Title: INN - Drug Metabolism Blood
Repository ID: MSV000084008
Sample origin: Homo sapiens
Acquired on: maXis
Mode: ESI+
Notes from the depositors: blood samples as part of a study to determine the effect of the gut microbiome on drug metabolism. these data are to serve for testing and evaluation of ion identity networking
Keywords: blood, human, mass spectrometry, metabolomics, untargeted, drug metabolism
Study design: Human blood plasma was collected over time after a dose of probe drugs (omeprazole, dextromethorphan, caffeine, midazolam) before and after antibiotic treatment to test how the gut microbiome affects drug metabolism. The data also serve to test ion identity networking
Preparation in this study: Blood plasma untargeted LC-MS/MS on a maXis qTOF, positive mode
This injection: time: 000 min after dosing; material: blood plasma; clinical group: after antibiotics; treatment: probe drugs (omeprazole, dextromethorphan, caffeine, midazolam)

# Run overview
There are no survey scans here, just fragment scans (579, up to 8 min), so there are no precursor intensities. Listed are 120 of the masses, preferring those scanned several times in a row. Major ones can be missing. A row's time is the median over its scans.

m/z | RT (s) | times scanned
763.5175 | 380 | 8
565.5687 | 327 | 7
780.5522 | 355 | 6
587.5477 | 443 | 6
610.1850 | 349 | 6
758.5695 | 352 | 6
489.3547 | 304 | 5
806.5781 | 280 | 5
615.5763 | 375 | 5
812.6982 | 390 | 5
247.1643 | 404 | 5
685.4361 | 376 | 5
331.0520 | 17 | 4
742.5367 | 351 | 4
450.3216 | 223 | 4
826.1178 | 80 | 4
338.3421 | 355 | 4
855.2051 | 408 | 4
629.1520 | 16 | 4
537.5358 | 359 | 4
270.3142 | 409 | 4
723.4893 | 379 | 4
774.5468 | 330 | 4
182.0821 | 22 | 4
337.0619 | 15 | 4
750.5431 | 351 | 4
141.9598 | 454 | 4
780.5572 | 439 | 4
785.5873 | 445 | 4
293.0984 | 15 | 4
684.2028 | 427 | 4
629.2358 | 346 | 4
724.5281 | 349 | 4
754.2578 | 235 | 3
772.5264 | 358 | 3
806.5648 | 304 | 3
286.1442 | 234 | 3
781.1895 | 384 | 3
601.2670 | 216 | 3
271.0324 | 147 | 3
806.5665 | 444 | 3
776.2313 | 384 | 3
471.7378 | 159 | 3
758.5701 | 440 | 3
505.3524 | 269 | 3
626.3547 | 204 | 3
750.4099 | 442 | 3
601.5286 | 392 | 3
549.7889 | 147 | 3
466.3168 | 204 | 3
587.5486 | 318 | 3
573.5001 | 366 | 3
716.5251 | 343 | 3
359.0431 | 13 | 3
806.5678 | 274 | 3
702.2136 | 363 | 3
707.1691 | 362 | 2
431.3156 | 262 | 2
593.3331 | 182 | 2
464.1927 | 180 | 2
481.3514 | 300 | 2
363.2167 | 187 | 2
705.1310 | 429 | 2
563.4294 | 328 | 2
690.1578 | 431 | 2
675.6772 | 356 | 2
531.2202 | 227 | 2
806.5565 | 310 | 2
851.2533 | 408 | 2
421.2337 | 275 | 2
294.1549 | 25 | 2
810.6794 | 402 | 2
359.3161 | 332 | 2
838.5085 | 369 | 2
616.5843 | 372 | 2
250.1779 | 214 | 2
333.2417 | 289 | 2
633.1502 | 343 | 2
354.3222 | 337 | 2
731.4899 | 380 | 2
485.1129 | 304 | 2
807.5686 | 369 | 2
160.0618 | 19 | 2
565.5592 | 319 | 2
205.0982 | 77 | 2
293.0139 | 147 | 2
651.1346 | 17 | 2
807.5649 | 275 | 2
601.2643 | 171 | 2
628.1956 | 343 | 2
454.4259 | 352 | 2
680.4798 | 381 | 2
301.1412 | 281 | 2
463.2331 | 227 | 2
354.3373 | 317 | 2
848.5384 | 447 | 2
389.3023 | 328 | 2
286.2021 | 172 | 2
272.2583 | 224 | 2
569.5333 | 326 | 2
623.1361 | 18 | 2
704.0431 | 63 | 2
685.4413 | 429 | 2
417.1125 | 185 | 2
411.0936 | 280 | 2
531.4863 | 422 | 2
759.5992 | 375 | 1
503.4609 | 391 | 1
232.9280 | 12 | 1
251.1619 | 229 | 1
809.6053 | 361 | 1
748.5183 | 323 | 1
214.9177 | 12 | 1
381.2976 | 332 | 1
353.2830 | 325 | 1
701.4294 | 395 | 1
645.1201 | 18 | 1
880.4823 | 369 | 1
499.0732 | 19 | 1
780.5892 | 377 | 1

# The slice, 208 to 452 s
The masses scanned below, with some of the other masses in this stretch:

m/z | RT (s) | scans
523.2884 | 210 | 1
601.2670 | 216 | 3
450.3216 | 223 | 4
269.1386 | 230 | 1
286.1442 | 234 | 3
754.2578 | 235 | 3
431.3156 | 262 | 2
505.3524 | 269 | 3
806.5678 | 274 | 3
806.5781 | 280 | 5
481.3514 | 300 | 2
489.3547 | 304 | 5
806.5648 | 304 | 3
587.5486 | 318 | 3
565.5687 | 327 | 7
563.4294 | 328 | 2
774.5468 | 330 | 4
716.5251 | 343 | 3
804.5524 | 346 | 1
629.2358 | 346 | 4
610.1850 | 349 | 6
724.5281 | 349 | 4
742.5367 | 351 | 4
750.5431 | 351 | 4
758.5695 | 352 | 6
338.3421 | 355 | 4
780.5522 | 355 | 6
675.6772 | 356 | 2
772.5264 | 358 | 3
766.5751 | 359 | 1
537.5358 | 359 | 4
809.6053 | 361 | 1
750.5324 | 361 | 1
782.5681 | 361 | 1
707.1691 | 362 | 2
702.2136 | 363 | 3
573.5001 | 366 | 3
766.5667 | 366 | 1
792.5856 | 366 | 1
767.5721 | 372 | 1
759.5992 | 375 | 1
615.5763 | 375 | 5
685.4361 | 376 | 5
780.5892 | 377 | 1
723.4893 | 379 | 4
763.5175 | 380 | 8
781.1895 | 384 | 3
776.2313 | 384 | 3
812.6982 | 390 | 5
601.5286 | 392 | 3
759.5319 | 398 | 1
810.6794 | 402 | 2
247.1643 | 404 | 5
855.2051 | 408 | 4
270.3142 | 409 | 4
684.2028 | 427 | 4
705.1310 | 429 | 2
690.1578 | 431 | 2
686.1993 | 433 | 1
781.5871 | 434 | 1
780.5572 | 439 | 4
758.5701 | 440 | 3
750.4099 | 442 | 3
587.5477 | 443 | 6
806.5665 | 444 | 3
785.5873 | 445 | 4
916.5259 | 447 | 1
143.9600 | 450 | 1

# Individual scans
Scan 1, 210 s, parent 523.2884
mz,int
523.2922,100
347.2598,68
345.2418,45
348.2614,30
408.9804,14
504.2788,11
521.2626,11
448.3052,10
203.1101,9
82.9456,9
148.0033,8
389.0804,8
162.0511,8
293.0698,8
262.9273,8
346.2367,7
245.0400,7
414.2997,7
Precursor loses C6H8O6 to 347.2598. Best ion formula, uncertain: C26H44NaO9+. A better scan would help confirm this. Confidence 0.79.

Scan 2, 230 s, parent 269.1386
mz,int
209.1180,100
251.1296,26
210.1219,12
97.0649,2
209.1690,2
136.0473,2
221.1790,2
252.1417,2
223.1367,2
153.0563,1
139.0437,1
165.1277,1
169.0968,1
Fragments: 251.1296 C14H19O4+, 209.1180 C12H17O3+. Ion formula C14H21O5+; adduct and structure open. Confidence 0.99.

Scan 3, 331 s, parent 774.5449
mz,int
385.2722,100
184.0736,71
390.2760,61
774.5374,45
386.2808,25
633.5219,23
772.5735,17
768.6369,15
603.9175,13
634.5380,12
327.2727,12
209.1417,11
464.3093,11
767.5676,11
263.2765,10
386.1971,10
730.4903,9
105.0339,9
Ion formula C45H77NO7P+; adduct and structure open. Confidence 0.97. Likely class: Glycerophospholipids.

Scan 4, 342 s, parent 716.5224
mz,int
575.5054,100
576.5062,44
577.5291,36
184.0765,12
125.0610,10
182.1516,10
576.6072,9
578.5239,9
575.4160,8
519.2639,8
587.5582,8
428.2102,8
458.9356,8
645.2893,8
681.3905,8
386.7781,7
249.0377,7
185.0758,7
Peaks explained: 575.5054 C37H67O4+, 184.0765 C12H10NO+, 125.0610 C7H9O2+. Ion formula C39H75NO8P+; adduct and structure open. Confidence 0.96. Likely class: Glycerophospholipids.

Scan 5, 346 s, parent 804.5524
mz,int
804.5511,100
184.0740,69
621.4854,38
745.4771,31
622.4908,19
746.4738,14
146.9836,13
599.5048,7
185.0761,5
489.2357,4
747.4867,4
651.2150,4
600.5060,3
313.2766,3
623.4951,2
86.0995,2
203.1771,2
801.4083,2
Assigned ions: 747.4867 C41H73NaO8P+, 746.4738 C40H70NNaO8P+, 745.4771 C41H71NaO8P+, 489.2357 C25H39NaO6P+. Ion formula C44H80NNaO8P+; adduct and structure open. Confidence 0.98. Likely class: Glycerophospholipids.

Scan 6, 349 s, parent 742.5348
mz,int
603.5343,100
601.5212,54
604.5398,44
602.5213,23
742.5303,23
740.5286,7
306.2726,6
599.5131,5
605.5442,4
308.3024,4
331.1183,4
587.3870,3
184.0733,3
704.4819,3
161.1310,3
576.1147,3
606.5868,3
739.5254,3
Assigned product ions: 603.5343 C39H71O4+, 601.5212 C39H69O4+, 599.5131 C36H72O4P+. Fragments are those of a phosphatidylethanolamine. Mass fits PE 36:3, C41H76NO8P, as [M+H]+.

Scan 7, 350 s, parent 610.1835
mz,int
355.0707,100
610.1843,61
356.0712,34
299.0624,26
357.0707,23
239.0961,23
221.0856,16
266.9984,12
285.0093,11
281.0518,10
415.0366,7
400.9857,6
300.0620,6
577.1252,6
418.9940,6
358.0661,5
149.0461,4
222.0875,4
Reads as siloxane background ion. Confidence 0.95.

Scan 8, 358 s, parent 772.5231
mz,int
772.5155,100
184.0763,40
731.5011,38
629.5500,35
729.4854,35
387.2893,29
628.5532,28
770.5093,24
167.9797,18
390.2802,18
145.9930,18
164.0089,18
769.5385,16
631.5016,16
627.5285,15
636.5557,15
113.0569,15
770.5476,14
Precursor loses C2H8NO4P to 631.5016. Best ion formula, uncertain: C43H76NNaO7P+. This ion alone may not settle the call. Confidence 0.84.

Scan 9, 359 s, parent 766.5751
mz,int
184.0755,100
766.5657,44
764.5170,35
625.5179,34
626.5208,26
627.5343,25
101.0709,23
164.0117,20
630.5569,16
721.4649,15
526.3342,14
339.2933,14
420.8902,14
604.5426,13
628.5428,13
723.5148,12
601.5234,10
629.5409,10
Assigned product ions: 630.5569 C37H77NO4P+, 628.5428 C37H75NO4P+, 627.5343 C41H71O4+, 601.5234 C39H69O4+, 526.3342 C28H49NO6P+. Level 3: PC O-36:5 | C44H80NO7P | [M+H]+.

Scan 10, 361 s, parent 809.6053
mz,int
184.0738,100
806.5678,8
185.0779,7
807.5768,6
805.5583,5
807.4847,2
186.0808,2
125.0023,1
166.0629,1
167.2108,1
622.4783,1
A weak lead: PC 34:1;O2, C42H82NO10P, [M+NH4]+. Confidence 0.59.

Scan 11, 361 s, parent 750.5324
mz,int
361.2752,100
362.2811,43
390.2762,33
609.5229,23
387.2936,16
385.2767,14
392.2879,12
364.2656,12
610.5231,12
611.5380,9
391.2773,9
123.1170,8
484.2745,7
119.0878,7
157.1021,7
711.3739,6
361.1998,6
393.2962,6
Tentative formulas, best first: C39H77NO10P+ 0.22.

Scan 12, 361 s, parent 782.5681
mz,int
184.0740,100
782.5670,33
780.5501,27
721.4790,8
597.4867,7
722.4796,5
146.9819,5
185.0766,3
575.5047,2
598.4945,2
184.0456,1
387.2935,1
Best ion formula, uncertain: C44H81NO8P+. Confidence 0.70. Likely class: Glycerophospholipids.

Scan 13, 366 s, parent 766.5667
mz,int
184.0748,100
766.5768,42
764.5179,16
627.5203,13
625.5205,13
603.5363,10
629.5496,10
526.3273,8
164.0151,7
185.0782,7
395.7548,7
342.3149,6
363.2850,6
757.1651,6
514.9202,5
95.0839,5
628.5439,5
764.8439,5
Best ion formula, uncertain: C44H81NO7P+. A better scan would help confirm this. Confidence 0.79.

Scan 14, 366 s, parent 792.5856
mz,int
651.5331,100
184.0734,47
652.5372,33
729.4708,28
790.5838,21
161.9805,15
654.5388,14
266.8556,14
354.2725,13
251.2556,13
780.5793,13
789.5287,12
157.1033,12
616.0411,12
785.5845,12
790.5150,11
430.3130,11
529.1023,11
Best ion formula, uncertain: C46H83NO7P+. A better scan would help confirm this.

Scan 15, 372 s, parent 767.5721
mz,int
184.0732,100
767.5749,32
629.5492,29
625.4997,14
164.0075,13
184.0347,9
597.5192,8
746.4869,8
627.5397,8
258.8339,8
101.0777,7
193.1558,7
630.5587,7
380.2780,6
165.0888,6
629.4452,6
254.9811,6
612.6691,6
Best ion formula, uncertain: C44H81NO7P+. The selected precursor is its M+1 isotope peak. Confidence 0.55.

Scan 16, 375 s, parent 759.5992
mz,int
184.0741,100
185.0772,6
Best ion formula, uncertain: C42H84N2O7P+. This ion alone may not settle the call. Confidence 0.65.

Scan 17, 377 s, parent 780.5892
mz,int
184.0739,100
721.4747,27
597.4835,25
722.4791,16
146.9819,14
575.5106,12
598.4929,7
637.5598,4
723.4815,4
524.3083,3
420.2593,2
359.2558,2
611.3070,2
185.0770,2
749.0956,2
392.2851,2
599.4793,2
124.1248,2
Best ion formula, uncertain: C45H83NO7P+.

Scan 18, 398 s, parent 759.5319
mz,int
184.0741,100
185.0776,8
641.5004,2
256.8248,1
A weak lead: PC 32:4;O, C40H72NO9P, [M+NH4]+. Confidence 0.63.

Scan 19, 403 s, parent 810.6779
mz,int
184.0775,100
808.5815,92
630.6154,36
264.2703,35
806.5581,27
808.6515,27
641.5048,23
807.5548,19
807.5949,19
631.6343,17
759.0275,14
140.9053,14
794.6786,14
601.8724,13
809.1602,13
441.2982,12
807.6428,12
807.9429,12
Fragment formulas: 630.6154 C42H80NO2+, 264.2703 C18H34N+, 184.0775 C12H10NO+. hexosylceramide; HexCer 18:1;O2/24:1; C48H91NO8; [M+H]+.

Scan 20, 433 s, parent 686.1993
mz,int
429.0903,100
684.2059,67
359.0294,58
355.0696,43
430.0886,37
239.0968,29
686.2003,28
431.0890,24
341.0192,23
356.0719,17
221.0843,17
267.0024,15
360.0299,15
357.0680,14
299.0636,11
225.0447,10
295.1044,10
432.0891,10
Reads as siloxane background ion. Confidence 0.95.

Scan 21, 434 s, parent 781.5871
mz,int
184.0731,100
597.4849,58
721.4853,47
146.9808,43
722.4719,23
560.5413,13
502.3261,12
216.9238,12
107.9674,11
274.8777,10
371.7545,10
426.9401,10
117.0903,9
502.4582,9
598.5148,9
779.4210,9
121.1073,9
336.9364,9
Peaks explained: 560.5413 C37H70NO2+, 502.3261 C26H49NO6P+, 184.0731 C5H15NO4P+. A weak lead: SM 39:5;O3, C44H81N2O7P, [M+H]+. Confidence 0.58.

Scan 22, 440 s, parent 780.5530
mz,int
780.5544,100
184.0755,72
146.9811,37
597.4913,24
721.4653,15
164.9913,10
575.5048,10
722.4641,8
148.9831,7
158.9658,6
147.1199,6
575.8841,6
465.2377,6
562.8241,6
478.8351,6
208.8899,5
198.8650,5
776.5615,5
Ion formula C42H80NNaO8P+; adduct and structure open. Confidence 0.98. Likely class: Glycerophospholipids. This ion alone may not settle the call.

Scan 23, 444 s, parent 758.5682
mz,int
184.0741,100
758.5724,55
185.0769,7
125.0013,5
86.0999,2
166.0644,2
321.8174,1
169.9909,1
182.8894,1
PC 34:2, C42H80NO8P, [M+H]+; phosphatidylcholine by its class-specific fragments. Only the total of carbons and double bonds is known.

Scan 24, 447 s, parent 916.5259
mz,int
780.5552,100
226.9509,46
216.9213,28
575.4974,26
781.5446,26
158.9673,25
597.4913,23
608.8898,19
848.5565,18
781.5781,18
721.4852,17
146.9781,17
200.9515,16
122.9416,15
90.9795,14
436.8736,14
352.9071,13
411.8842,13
Best ion formula, uncertain: C46H78NO17+. A better scan would help confirm this. Much of the strong signal is not assigned to this ion.

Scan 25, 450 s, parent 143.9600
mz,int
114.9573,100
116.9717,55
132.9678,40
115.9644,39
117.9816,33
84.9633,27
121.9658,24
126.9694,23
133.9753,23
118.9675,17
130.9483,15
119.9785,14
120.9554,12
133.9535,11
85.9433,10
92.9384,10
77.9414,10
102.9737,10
Reads as inorganic or metal-containing ion. Confidence 0.80.

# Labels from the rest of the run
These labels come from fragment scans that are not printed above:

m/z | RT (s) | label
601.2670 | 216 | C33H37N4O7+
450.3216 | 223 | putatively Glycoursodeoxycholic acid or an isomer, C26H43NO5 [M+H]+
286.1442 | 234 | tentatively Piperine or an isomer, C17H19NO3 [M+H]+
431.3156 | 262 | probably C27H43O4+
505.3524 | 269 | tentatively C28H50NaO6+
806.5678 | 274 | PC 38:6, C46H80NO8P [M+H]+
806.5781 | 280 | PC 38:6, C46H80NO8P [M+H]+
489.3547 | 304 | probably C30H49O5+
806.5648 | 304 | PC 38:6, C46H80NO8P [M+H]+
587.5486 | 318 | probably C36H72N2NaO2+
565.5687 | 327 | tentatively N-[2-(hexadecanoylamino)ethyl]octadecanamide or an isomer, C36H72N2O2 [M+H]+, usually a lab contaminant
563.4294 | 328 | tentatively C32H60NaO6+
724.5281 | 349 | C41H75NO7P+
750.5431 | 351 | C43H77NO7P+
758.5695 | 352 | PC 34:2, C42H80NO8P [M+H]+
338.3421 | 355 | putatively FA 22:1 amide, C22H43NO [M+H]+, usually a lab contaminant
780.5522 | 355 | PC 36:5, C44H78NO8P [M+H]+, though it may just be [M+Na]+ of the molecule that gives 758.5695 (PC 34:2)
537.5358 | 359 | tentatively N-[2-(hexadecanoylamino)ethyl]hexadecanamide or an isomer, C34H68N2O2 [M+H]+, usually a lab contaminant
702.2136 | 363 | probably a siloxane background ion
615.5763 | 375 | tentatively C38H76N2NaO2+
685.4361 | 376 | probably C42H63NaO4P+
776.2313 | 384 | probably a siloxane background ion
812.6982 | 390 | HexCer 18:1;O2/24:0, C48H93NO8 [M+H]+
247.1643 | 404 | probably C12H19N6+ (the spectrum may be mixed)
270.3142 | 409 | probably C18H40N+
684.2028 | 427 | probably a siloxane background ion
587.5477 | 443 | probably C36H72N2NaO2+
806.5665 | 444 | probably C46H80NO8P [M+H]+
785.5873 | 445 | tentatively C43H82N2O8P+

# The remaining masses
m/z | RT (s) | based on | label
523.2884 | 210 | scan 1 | tentatively C26H44NaO9+
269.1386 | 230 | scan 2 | C14H21O5+
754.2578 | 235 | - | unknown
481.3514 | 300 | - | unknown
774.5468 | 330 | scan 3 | C45H77NO7P+
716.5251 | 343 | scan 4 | C39H75NO8P+
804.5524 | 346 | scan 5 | C44H80NNaO8P+
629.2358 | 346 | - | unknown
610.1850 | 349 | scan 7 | probably a siloxane background ion
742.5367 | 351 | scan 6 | PE 36:3, C41H76NO8P [M+H]+
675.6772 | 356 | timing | probably [2M+H]+ of the molecule that gives 338.3421 (putatively FA 22:1 amide), usually a lab contaminant
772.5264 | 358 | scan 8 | tentatively C43H76NNaO7P+
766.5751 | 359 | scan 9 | PC O-36:5, C44H80NO7P [M+H]+
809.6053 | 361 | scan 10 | tentatively PC 34:1;O2, C42H82NO10P [M+NH4]+
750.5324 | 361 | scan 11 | unknown
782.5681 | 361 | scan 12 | tentatively C44H81NO8P+
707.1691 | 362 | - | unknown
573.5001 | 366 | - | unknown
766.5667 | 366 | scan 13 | tentatively C44H81NO7P+
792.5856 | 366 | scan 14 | tentatively C46H83NO7P+
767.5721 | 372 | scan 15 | perhaps an isotope peak of C44H81NO7P+
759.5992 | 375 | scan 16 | tentatively C42H84N2O7P+
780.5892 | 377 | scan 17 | tentatively C45H83NO7P+
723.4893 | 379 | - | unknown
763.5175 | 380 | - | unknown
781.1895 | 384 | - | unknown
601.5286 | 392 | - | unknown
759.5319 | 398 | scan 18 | tentatively PC 32:4;O, C40H72NO9P [M+NH4]+
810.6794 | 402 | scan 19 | HexCer 18:1;O2/24:1, C48H91NO8 [M+H]+
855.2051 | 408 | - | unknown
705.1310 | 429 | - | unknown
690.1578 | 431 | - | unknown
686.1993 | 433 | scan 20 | probably a siloxane background ion
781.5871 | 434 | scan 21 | tentatively SM 39:5;O3, C44H81N2O7P [M+H]+
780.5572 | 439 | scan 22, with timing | probably [M+Na]+ of the molecule that gives 758.5701 (PC 34:2)
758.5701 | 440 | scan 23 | PC 34:2, C42H80NO8P [M+H]+
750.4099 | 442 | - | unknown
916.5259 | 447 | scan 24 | tentatively C46H78NO17+ (the spectrum may be mixed)
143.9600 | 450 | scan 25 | probably an inorganic or metal-containing ion

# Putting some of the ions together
- At 355 s, 2 masses probably come from one molecule, putatively FA 22:1 amide (C22H43NO), usually a lab contaminant: 338.3421 [M+H]+ and 675.6772 [2M+H]+.
- At 440 s, 2 masses probably come from one molecule, PC 34:2 (C42H80NO8P): 758.5701 [M+H]+ and 780.5572 [M+Na]+.